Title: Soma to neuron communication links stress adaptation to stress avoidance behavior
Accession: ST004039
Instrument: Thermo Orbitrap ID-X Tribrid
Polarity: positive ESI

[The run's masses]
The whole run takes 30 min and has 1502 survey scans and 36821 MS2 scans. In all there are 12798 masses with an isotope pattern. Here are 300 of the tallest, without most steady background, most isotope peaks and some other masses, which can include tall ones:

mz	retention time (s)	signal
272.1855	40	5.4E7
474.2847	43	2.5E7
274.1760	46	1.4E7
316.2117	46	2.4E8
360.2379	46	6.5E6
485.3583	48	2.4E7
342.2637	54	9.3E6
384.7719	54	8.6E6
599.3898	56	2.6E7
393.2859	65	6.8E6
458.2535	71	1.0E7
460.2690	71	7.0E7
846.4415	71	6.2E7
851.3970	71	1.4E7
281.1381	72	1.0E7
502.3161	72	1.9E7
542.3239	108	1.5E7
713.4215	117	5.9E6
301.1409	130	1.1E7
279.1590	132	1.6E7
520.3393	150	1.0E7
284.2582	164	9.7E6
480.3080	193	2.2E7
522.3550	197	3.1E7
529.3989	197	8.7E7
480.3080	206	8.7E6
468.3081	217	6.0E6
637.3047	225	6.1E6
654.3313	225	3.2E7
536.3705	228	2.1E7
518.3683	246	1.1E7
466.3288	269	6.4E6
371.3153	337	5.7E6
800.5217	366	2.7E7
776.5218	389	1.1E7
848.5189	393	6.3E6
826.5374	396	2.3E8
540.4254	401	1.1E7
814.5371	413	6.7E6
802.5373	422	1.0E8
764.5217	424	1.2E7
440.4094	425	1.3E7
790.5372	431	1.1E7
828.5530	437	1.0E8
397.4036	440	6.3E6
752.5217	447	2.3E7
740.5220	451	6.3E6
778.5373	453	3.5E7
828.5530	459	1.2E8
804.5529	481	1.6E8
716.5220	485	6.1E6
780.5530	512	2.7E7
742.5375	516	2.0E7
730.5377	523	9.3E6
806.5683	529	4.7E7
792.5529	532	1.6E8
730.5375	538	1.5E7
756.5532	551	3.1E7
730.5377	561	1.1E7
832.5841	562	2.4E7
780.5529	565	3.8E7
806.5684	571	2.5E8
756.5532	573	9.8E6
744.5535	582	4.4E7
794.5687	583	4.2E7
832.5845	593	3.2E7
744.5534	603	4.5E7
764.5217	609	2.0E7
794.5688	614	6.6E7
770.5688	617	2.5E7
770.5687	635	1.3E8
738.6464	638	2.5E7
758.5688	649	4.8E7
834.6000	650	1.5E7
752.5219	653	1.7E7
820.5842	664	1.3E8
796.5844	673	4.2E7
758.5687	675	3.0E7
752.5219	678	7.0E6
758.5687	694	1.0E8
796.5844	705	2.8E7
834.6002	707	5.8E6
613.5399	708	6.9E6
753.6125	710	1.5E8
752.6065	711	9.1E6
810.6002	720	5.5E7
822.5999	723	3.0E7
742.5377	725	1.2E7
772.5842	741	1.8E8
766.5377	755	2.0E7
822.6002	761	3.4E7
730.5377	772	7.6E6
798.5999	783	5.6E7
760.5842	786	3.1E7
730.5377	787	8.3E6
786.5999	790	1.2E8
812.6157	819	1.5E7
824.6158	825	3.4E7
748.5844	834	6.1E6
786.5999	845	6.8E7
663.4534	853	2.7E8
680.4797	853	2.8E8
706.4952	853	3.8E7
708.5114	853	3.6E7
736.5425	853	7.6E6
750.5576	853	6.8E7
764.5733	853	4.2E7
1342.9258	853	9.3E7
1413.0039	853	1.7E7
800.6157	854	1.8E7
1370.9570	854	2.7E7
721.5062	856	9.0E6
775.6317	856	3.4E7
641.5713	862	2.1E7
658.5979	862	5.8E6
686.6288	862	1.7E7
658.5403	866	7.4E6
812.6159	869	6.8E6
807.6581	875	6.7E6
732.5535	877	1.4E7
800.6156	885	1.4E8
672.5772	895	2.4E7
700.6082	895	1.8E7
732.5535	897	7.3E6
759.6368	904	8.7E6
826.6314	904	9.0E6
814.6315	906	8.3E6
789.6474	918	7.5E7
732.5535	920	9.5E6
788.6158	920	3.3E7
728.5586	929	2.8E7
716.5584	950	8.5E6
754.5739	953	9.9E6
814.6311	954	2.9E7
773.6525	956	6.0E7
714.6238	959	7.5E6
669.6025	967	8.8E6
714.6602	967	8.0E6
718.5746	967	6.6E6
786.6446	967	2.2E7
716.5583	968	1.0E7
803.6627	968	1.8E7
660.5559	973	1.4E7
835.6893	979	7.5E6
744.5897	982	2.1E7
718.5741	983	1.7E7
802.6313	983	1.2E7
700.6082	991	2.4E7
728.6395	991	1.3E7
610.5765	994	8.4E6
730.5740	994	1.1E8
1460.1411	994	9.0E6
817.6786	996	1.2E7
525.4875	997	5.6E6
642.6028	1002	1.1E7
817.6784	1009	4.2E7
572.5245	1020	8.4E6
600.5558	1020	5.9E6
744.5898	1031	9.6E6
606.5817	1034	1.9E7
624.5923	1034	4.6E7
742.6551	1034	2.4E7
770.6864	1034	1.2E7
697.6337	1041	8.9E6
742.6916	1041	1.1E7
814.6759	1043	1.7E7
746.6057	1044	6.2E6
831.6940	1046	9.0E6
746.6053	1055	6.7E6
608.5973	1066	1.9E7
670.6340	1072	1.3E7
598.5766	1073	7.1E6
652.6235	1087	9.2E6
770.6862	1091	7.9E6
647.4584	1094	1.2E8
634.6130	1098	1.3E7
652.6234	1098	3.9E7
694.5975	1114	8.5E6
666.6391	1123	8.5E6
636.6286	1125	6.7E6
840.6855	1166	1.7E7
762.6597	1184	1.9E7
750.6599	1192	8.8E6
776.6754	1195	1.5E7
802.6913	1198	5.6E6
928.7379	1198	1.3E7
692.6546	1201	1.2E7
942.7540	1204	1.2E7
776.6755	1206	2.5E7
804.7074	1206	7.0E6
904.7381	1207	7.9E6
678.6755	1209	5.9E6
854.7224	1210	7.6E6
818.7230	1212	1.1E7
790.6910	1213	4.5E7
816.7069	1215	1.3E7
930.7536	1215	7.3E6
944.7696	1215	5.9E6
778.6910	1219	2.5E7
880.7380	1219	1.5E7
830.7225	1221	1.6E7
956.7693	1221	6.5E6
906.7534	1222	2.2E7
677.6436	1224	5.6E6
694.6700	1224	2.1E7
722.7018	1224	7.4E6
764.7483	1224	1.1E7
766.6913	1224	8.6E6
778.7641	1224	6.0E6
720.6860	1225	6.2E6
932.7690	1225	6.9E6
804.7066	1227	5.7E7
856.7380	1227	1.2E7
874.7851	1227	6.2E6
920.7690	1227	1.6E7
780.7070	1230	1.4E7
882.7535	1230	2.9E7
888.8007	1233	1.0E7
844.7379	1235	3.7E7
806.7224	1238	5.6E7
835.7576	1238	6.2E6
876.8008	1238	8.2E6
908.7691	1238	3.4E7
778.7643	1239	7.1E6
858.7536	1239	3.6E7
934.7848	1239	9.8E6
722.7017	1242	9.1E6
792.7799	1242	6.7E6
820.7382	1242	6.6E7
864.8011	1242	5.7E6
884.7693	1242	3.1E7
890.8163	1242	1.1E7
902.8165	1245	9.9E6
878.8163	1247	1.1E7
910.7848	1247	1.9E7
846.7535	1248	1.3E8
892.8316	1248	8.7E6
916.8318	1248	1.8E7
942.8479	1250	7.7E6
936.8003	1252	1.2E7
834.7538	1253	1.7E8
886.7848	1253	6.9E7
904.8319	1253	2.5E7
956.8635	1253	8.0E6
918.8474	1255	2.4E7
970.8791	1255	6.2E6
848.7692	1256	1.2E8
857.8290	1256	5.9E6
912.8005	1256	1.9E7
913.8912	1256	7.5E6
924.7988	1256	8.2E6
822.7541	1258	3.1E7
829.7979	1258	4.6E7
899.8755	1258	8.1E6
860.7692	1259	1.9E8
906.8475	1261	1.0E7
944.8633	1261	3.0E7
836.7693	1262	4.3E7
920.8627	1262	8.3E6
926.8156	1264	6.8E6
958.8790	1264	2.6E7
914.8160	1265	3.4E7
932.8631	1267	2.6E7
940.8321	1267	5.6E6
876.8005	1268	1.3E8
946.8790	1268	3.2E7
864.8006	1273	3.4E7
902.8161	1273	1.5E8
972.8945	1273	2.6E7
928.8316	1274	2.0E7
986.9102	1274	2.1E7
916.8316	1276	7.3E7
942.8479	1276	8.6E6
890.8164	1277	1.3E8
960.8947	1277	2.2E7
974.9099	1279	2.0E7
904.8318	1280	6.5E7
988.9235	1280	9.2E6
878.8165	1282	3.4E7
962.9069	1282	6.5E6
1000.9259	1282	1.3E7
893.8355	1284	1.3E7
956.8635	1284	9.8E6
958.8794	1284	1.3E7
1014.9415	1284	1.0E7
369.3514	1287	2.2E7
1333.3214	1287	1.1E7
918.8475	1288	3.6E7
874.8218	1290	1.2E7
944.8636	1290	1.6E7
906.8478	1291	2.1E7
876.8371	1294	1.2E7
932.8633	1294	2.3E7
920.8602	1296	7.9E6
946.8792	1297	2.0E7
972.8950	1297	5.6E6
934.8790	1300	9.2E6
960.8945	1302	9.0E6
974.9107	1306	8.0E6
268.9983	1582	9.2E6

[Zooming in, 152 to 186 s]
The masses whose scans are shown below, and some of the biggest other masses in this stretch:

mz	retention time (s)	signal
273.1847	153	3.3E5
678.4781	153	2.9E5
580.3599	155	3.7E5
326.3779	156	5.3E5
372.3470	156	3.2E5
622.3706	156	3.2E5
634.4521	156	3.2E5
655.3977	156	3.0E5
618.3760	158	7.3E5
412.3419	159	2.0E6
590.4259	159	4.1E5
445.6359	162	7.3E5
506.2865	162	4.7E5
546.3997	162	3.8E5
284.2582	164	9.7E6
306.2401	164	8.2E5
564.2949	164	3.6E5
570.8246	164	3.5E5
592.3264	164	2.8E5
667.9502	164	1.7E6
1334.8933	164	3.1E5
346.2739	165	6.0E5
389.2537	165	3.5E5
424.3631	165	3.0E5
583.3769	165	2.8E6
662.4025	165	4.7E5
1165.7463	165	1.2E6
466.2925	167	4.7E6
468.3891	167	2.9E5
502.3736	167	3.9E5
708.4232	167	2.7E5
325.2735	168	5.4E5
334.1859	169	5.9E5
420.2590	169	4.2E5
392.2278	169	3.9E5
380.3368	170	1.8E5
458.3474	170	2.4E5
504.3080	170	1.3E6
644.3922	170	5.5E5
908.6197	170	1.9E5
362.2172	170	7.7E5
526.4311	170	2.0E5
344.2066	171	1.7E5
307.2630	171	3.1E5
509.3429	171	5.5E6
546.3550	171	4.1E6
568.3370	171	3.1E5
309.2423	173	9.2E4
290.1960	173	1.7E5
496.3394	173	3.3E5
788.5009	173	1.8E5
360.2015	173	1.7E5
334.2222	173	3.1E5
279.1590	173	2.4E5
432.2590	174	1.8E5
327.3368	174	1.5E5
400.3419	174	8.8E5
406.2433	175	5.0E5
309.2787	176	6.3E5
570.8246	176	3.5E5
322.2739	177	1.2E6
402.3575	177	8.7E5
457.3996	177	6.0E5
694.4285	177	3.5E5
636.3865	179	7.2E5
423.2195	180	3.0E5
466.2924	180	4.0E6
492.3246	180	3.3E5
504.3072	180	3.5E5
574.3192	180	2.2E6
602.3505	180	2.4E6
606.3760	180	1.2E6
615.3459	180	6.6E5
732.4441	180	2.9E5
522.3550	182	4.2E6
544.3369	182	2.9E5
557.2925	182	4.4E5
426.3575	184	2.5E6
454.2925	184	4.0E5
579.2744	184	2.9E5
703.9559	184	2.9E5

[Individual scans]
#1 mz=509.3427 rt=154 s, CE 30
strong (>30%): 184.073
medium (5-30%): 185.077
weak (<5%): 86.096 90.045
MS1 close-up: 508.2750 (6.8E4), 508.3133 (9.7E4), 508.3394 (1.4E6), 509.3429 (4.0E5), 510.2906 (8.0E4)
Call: Likely the lipid LPC 17:1 (C25H50NO7P, [M+H]+). The selected precursor is its M+1 isotope peak.

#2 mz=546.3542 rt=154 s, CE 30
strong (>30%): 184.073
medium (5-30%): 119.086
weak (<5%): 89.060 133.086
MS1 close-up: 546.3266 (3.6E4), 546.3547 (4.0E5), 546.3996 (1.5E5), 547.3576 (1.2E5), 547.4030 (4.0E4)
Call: Ion formula C28H53NO7P+; adduct and structure open. Likely class: Glycerophospholipids.
Peaks:
  119.086 = C9H11+
  184.073 = C5H15NO4P+

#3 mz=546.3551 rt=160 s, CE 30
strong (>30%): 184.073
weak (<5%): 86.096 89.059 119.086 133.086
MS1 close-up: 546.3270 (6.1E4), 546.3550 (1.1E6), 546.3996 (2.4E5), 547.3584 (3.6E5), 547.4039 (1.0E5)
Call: Ion formula C28H53NO7P+; adduct and structure open. Likely class: Glycerophospholipids.
Peaks:
  184.073 = C5H15NO4P+

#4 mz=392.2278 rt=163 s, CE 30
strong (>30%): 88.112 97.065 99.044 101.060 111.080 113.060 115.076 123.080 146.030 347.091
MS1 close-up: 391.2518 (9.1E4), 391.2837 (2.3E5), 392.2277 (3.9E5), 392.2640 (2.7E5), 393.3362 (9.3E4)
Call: Ion formula probably C18H34NO8+. This scan alone may not settle the call. The spectrum may be mixed.
Peaks:
  88.112 = C5H14N+
  97.065 = C6H9O+
  99.044 = C5H7O2+
  101.060 = C5H9O2+
  111.080 = C7H11O+
  113.060 = C6H9O2+
  115.076 = C6H11O2+
  123.080 = C8H11O+

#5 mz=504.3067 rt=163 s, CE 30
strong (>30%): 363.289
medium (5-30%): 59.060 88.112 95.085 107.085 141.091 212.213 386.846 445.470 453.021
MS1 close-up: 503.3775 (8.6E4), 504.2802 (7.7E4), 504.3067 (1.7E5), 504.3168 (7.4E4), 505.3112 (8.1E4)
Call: Likely the lipid LPE 20:3 (C25H46NO7P, [M+H]+). The spectrum may be mixed.
Peaks:
  88.112 = C5H14N+
  95.085 = C7H11+
  107.085 = C8H11+
  141.091 = C8H13O2+
  363.289 = C23H39O3+ (C2H8NO4P lost)

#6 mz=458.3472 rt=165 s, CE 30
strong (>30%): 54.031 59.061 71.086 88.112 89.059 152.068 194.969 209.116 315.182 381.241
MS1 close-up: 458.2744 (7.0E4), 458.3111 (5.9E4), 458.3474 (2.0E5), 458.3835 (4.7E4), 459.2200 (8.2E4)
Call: Ion formula C25H48NO6+; adduct and structure open. Likely class: Benzene and substituted derivatives. This scan alone may not settle the call.
Peaks:
  71.086 = C5H11+
  209.116 = C12H17O3+

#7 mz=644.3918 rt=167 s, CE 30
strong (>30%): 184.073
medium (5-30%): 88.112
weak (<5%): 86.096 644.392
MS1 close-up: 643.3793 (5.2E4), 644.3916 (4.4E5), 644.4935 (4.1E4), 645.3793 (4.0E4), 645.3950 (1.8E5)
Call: Ion formula probably C33H59NO9P+. Another ion of the same compound would help confirm this.
Peaks:
  88.112 = C5H14N+
  184.073 = C5H15NO4P+
  644.392 = C33H59NO9P+ (precursor)

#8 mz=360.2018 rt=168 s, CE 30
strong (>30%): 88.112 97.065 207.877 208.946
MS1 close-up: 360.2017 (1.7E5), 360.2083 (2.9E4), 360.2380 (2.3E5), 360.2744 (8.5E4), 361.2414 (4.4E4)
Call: Ion formula probably C17H30NO7+. This scan alone may not settle the call. The spectrum may be mixed.
Peaks:
  88.112 = C5H14N+
  97.065 = C6H9O+

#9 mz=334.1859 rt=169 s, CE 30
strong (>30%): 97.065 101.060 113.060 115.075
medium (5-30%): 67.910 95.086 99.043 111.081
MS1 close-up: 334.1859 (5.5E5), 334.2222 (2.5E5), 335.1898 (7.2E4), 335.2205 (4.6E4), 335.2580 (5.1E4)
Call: C15H28NO7+; most likely C15H24O7 as [M+NH4]+. No structure assigned.
Peaks:
  95.086 = C7H11+
  97.065 = C6H9O+
  99.043 = C5H7O2+
  101.060 = C5H9O2+
  111.081 = C7H11O+
  113.060 = C6H9O2+
  115.075 = C6H11O2+

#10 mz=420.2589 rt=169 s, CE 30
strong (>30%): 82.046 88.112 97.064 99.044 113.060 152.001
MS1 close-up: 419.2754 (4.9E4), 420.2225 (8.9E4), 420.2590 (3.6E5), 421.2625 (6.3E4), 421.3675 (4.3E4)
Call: Ion formula probably C20H38NO8+.
Peaks:
  88.112 = C5H14N+
  97.064 = C6H9O+
  99.044 = C5H7O2+
  113.060 = C6H9O2+

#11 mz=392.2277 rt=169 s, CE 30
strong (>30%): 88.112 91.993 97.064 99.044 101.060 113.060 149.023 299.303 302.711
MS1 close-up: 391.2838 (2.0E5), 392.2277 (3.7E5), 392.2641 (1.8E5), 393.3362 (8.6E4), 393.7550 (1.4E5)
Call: Ion formula probably C18H34NO8+.
Peaks:
  88.112 = C5H14N+
  97.064 = C6H9O+
  99.044 = C5H7O2+
  101.060 = C5H9O2+
  113.060 = C6H9O2+
  149.023 = C8H5O3+

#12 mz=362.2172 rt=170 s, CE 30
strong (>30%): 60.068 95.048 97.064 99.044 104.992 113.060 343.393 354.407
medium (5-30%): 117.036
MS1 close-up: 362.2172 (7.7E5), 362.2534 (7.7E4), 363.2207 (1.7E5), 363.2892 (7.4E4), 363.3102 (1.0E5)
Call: [M+NH4]+ of C17H28O7; best candidate, uncertain: [6-oxo-6-(2-prop-2-enoyloxyethoxy)hexyl] 6-hydroxyhexanoate, C=CC(=O)OCCOC(=O)CCCCCOC(=O)CCCCCO.
Peaks:
  95.048 = C6H7O+
  97.064 = C6H9O+
  99.044 = C5H7O2+
  113.060 = C6H9O2+
Possible structures for C17H28O7 [M+NH4]+ (probability):
  53% [6-oxo-6-(2-prop-2-enoyloxyethoxy)hexyl] 6-hydroxyhexanoate, C=CC(=O)OCCOC(=O)CCCCCOC(=O)CCCCCO
  47% not listed

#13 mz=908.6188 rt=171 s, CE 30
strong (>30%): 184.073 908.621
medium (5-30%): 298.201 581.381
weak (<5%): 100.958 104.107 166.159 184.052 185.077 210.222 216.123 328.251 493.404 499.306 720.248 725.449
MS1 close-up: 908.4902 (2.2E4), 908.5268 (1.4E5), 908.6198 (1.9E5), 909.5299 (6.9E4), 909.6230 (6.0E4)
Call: PC 46:11, C54H86NO8P, [M+H]+; phosphatidylcholine by its class-specific fragments.
Peaks:
  184.073 = C5H15NO4P+
  298.201 = C16H28NO4+
  908.621 = C54H87NO8P+ (precursor)

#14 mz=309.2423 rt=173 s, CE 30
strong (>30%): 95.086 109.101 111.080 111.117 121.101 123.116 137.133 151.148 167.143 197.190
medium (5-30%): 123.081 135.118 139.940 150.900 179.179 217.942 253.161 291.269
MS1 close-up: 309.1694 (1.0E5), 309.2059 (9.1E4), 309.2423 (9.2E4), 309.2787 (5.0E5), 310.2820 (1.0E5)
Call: Ion formula C19H33O3+; adduct and structure open.
Peaks:
  95.086 = C7H11+
  109.101 = C8H13+
  111.080 = C7H11O+ (C12H22O2 lost)
  111.117 = C8H15+ (C11H18O3 lost)
  121.101 = C9H13+ (C10H20O3 lost)
  123.081 = C8H11O+ (C11H22O2 lost)
  123.116 = C9H15+ (C10H18O3 lost)
  135.118 = C10H15+ (C9H18O3 lost)
  137.133 = C10H17+ (C9H16O3 lost)
  151.148 = C11H19+ (C8H14O3 lost)
  167.143 = C11H19O+ (C8H14O2 lost)
  179.179 = C13H23+ (C6H10O3 lost)
  197.190 = C13H25O+ (C6H8O2 lost)

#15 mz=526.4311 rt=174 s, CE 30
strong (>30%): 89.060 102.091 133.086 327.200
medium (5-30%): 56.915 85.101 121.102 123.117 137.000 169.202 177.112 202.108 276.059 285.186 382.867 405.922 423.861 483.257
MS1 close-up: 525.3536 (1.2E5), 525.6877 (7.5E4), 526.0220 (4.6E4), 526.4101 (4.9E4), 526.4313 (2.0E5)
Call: Ion formula C27H60NO8+; adduct and structure open. This scan alone may not settle the call. The spectrum may be mixed.
Peaks:
  85.101 = C6H13+
  123.117 = C9H15+
  327.200 = C14H31O8+ (C13H29N lost)

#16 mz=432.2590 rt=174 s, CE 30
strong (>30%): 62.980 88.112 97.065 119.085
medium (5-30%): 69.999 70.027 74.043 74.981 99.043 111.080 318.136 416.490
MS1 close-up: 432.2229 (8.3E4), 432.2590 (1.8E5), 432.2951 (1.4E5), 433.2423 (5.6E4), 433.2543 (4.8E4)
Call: Small ions: 119.085 C9H11+, 111.080 C7H11O+, 97.065 C6H9O+, 88.112 C5H14N+. No confident formula. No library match. The spectrum may be mixed.

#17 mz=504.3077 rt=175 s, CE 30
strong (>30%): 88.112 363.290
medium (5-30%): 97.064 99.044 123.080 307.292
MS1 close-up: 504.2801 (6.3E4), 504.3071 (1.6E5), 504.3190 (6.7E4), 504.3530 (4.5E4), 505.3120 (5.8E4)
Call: Ion formula probably C25H47NO7P+. This scan alone may not settle the call. The spectrum may be mixed.

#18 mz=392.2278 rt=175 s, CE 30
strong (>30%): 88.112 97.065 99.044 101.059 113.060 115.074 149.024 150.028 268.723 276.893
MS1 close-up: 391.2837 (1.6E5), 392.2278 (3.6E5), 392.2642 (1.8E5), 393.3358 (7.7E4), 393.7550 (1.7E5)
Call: Ion formula probably C18H34NO8+.
Peaks:
  88.112 = C5H14N+
  97.065 = C6H9O+
  99.044 = C5H7O2+
  101.059 = C5H9O2+
  113.060 = C6H9O2+
  149.024 = C8H5O3+

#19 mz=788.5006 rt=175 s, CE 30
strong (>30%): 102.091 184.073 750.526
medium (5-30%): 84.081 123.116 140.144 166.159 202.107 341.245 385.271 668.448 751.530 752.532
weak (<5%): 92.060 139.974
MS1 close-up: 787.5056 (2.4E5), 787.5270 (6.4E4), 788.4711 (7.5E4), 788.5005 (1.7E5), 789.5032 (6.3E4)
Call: Small ions: 166.159 C11H20N+, 123.116 C9H15+, 102.091 C5H12NO+, 84.081 C5H10N+. No confident formula. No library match.

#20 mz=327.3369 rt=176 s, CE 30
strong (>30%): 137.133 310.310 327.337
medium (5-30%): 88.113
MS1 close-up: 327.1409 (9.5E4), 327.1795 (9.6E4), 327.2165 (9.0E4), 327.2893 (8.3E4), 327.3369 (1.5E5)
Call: C20H43N2O+; most likely C20H42N2O as [M+H]+. No structure assigned. The spectrum may be mixed.
Peaks:
  88.113 = C5H14N+
  137.133 = C10H17+
  310.310 = C20H40NO+ (NH3 lost)
  327.337 = C20H43N2O+ (precursor)
Possible structures for C20H42N2O [M+H]+ (probability):
  16% palmitoylputrescine, CCCCCCCCCCCCCCCC(=O)NCCCCN
  11% N-(2-aminoethyl)octadecanamide, CCCCCCCCCCCCCCCCCC(=O)NCCN
  73% not listed

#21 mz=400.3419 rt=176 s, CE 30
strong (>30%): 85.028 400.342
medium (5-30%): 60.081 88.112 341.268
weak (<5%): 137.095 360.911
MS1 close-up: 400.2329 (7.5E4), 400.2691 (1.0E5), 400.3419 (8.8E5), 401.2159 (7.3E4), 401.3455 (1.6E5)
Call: Level 3: CAR 16:0 | C23H45NO4 | [M+H]+.
Peaks:
  60.081 = C3H10N+
  85.028 = C4H5O2+
  88.112 = C5H14N+
  137.095 = C9H13O+
  341.268 = C20H37O4+ (C3H9N lost)
  400.342 = C23H46NO4+ (precursor)

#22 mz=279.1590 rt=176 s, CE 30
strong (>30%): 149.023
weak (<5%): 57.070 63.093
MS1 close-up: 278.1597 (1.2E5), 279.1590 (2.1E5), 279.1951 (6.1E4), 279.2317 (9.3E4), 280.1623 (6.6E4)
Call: [M+H]+ of C16H22O4; a weak lead is Dibutyl phthalate, CCCCOC(=O)c1ccccc1C(=O)OCCCC or something close to it. Likely class: Benzene and substituted derivatives. The spectrum may be mixed.
Peaks:
  149.023 = C8H5O3+ (C8H18O lost)
Possible structures for C16H22O4 [M+H]+ (probability):
  32% Dibutyl phthalate, CCCCOC(=O)c1ccccc1C(=O)OCCCC
  7% Diisobutyl phthalate, CC(C)COC(=O)c1ccccc1C(=O)OCC(C)C
  6% Octyl hydrogen phthalate, CCCCCCCCOC(=O)c1ccccc1C(=O)O
  55% not listed

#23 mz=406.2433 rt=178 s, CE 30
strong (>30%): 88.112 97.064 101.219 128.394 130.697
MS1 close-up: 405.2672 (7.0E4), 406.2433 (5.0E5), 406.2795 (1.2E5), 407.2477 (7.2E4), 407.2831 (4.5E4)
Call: Ion formula C19H36NO8+; adduct and structure open. This scan alone may not settle the call. Much of the strong signal is not assigned to this ion.

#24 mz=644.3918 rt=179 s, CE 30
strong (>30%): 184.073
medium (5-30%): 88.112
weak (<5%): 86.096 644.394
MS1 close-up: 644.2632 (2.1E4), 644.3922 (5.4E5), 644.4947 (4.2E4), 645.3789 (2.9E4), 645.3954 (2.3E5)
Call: Ion formula probably C33H59NO9P+. Another ion of the same compound would help confirm this.
Peaks:
  88.112 = C5H14N+
  184.073 = C5H15NO4P+
  644.394 = C33H59NO9P+ (precursor)

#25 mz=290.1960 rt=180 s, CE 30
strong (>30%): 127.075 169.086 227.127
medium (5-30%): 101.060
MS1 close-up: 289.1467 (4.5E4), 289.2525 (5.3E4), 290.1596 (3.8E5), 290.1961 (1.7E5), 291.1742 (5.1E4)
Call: C14H28NO5+; most likely C14H24O5 as [M+NH4]+. No structure assigned. The spectrum may be mixed.
Peaks:
  101.060 = C5H9O2+ (C9H19NO3 lost)
  127.075 = C7H11O2+ (C7H17NO3 lost)
  227.127 = C12H19O4+

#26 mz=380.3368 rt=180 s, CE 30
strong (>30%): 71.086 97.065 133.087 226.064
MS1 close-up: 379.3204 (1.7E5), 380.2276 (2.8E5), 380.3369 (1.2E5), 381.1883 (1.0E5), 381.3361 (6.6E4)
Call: [M+NH4]+ of C20H42O5; a weak lead is 3,6,9,12-Tetraoxatetracosan-1-ol, CCCCCCCCCCCCOCCOCCOCCOCCO or something close to it. The spectrum may be mixed.
Peaks:
  71.086 = C5H11+
  97.065 = C6H9O+

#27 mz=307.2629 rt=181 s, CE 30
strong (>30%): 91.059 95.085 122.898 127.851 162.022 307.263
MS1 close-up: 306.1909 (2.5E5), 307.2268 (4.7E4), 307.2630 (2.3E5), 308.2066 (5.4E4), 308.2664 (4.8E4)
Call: Ion formula probably C20H35O2+. Much of the strong signal is not assigned to this ion.

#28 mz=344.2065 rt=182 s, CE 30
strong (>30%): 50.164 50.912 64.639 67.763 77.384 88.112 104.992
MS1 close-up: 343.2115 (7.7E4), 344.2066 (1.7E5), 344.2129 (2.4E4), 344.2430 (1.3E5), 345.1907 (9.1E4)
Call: Ion formula probably C17H30NO6+. This scan alone may not settle the call. Much of the strong signal is not assigned to this ion. The spectrum may be mixed.

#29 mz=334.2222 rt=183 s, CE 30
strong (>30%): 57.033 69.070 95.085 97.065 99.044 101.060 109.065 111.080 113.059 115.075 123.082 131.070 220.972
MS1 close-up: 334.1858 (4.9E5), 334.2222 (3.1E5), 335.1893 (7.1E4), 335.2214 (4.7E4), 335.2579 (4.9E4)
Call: C16H32NO6+; most likely C16H28O6 as [M+NH4]+. No structure assigned. The spectrum may be mixed.
Peaks:
  57.033 = C3H5O+
  69.070 = C5H9+
  95.085 = C7H11+
  97.065 = C6H9O+
  99.044 = C5H7O2+
  101.060 = C5H9O2+
  109.065 = C7H9O+
  111.080 = C7H11O+
  113.059 = C6H9O2+
  115.075 = C6H11O2+
  131.070 = C6H11O3+

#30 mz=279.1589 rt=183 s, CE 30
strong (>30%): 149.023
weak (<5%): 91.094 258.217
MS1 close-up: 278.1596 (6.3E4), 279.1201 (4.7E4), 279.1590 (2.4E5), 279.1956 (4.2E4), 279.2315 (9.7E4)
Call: Ion formula probably C16H23O4+. Likely class: Benzene and substituted derivatives.
Peaks:
  149.023 = C8H5O3+ (C8H18O lost)
Possible structures for C16H22O4 [M+H]+ (probability):
  26% Dibutyl phthalate, CCCCOC(=O)c1ccccc1C(=O)OCCCC
  5% Diisobutyl phthalate, CC(C)COC(=O)c1ccccc1C(=O)OCC(C)C
  4% Octyl hydrogen phthalate, CCCCCCCCOC(=O)c1ccccc1C(=O)O
  3% MEHP, CCCCC(CC)COC(=O)c1ccccc1C(=O)O
  62% not listed

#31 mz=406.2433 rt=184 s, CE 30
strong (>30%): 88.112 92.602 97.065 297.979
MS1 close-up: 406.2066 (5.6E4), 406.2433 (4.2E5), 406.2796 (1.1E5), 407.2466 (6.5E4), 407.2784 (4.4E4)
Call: Ion formula C19H36NO8+; adduct and structure open. This scan alone may not settle the call.
Peaks:
  88.112 = C5H14N+
  97.065 = C6H9O+
Possible structures for C19H35NO8 [M+H]+ (probability):
  11% COCC1CC(O)CN1C(=O)CCCCCOC1OC(CO)C(O)C(O)C1C
  5% COC1CC(CO)N(C(=O)CCCCCOC2OC(CO)C(O)C(O)C2C)C1
  84% not listed

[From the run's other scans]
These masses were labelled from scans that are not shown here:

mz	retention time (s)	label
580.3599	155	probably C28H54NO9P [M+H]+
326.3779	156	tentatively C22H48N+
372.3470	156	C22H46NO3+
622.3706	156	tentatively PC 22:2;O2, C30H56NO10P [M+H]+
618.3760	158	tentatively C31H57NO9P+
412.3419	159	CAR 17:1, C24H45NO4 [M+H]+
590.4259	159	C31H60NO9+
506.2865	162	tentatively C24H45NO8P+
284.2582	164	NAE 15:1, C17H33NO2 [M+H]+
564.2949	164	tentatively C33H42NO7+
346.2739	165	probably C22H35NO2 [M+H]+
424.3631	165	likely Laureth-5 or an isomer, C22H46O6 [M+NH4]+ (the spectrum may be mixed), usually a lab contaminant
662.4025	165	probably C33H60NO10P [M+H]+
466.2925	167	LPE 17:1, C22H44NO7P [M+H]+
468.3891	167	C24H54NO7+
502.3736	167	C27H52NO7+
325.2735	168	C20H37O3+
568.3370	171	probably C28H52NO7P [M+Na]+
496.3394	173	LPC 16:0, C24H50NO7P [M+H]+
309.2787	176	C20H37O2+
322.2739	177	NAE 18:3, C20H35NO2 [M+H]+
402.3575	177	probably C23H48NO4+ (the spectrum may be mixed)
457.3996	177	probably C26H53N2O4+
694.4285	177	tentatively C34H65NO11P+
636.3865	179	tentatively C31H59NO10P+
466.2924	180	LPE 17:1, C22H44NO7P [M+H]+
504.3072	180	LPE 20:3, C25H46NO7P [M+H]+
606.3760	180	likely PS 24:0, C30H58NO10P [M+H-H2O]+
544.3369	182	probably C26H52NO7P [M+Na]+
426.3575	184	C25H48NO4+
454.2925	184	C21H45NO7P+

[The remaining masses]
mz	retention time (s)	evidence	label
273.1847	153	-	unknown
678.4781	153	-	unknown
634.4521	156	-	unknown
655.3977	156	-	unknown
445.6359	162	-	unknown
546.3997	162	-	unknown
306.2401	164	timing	probably [M+Na]+ of the molecule that gives 284.2582 (NAE 15:1)
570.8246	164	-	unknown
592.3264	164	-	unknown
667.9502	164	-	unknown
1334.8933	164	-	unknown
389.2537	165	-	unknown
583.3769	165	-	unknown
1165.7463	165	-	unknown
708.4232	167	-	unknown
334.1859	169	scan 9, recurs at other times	probably C15H24O7 [M+NH4]+ (perhaps background, or a peak's tail)
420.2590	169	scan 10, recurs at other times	tentatively C20H38NO8+ (perhaps background, or a peak's tail)
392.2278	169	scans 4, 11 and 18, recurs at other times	tentatively C18H34NO8+ (the spectrum may be mixed) (perhaps background, or a peak's tail)
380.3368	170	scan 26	tentatively 3,6,9,12-Tetraoxatetracosan-1-ol or an isomer, C20H42O5 [M+NH4]+ (the spectrum may be mixed), usually a lab contaminant
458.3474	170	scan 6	probably C25H48NO6+
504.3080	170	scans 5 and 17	likely LPE 20:3, C25H46NO7P [M+H]+ (the spectrum may be mixed)
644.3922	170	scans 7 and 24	tentatively C33H59NO9P+
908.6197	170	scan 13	PC 46:11, C54H86NO8P [M+H]+
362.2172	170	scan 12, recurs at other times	tentatively [6-oxo-6-(2-prop-2-enoyloxyethoxy)hexyl] 6-hydroxyhexanoate, C17H28O7 [M+NH4]+, usually a lab contaminant (perhaps background, or a peak's tail)
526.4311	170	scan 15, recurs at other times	probably C27H60NO8+ (the spectrum may be mixed) (perhaps background, or a peak's tail)
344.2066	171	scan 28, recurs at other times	tentatively C17H30NO6+ (the spectrum may be mixed) (perhaps background, or a peak's tail)
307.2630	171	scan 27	tentatively C20H35O2+ (the spectrum may be mixed)
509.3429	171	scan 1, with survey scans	probably an isotope peak of 508.3394
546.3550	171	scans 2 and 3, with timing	probably [M+H]+ of the molecule that gives 568.3370 (C28H52NO7P)
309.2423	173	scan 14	C19H33O3+
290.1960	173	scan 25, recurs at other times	probably C14H24O5 [M+NH4]+ (the spectrum may be mixed) (perhaps background, or a peak's tail)
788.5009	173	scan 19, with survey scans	probably an isotope peak of 786.5029
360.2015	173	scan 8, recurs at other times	tentatively C17H30NO7+ (the spectrum may be mixed) (perhaps background, or a peak's tail)
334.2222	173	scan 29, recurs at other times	probably C16H28O6 [M+NH4]+ (the spectrum may be mixed) (perhaps background, or a peak's tail)
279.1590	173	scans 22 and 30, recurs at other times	tentatively Dibutyl phthalate or an isomer, C16H22O4 [M+H]+ (the spectrum may be mixed), usually a lab contaminant (perhaps background, or a peak's tail)
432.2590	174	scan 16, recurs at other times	unknown (perhaps background, or a peak's tail)
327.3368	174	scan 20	probably C20H42N2O [M+H]+ (the spectrum may be mixed)
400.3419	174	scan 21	CAR 16:0, C23H45NO4 [M+H]+
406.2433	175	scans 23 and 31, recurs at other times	probably C19H36NO8+ (the spectrum may be mixed) (perhaps background, or a peak's tail)
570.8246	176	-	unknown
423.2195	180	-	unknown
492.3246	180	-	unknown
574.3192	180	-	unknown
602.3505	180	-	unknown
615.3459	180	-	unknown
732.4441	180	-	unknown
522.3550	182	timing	probably [M+H]+ of the molecule that gives 544.3369 (C26H52NO7P)
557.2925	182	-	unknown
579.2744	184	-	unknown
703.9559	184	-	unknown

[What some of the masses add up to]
- At 164 s, 2 masses probably come from one molecule, NAE 15:1 (C17H33NO2): 284.2582 [M+H]+ and 306.2401 [M+Na]+.
- At 171 s, 2 masses probably come from one molecule, C28H52NO7P: 568.3370 [M+Na]+ and 546.3550 [M+H]+.
- At 182 s, 2 masses probably come from one molecule, C26H52NO7P: 544.3369 [M+Na]+ and 522.3550 [M+H]+.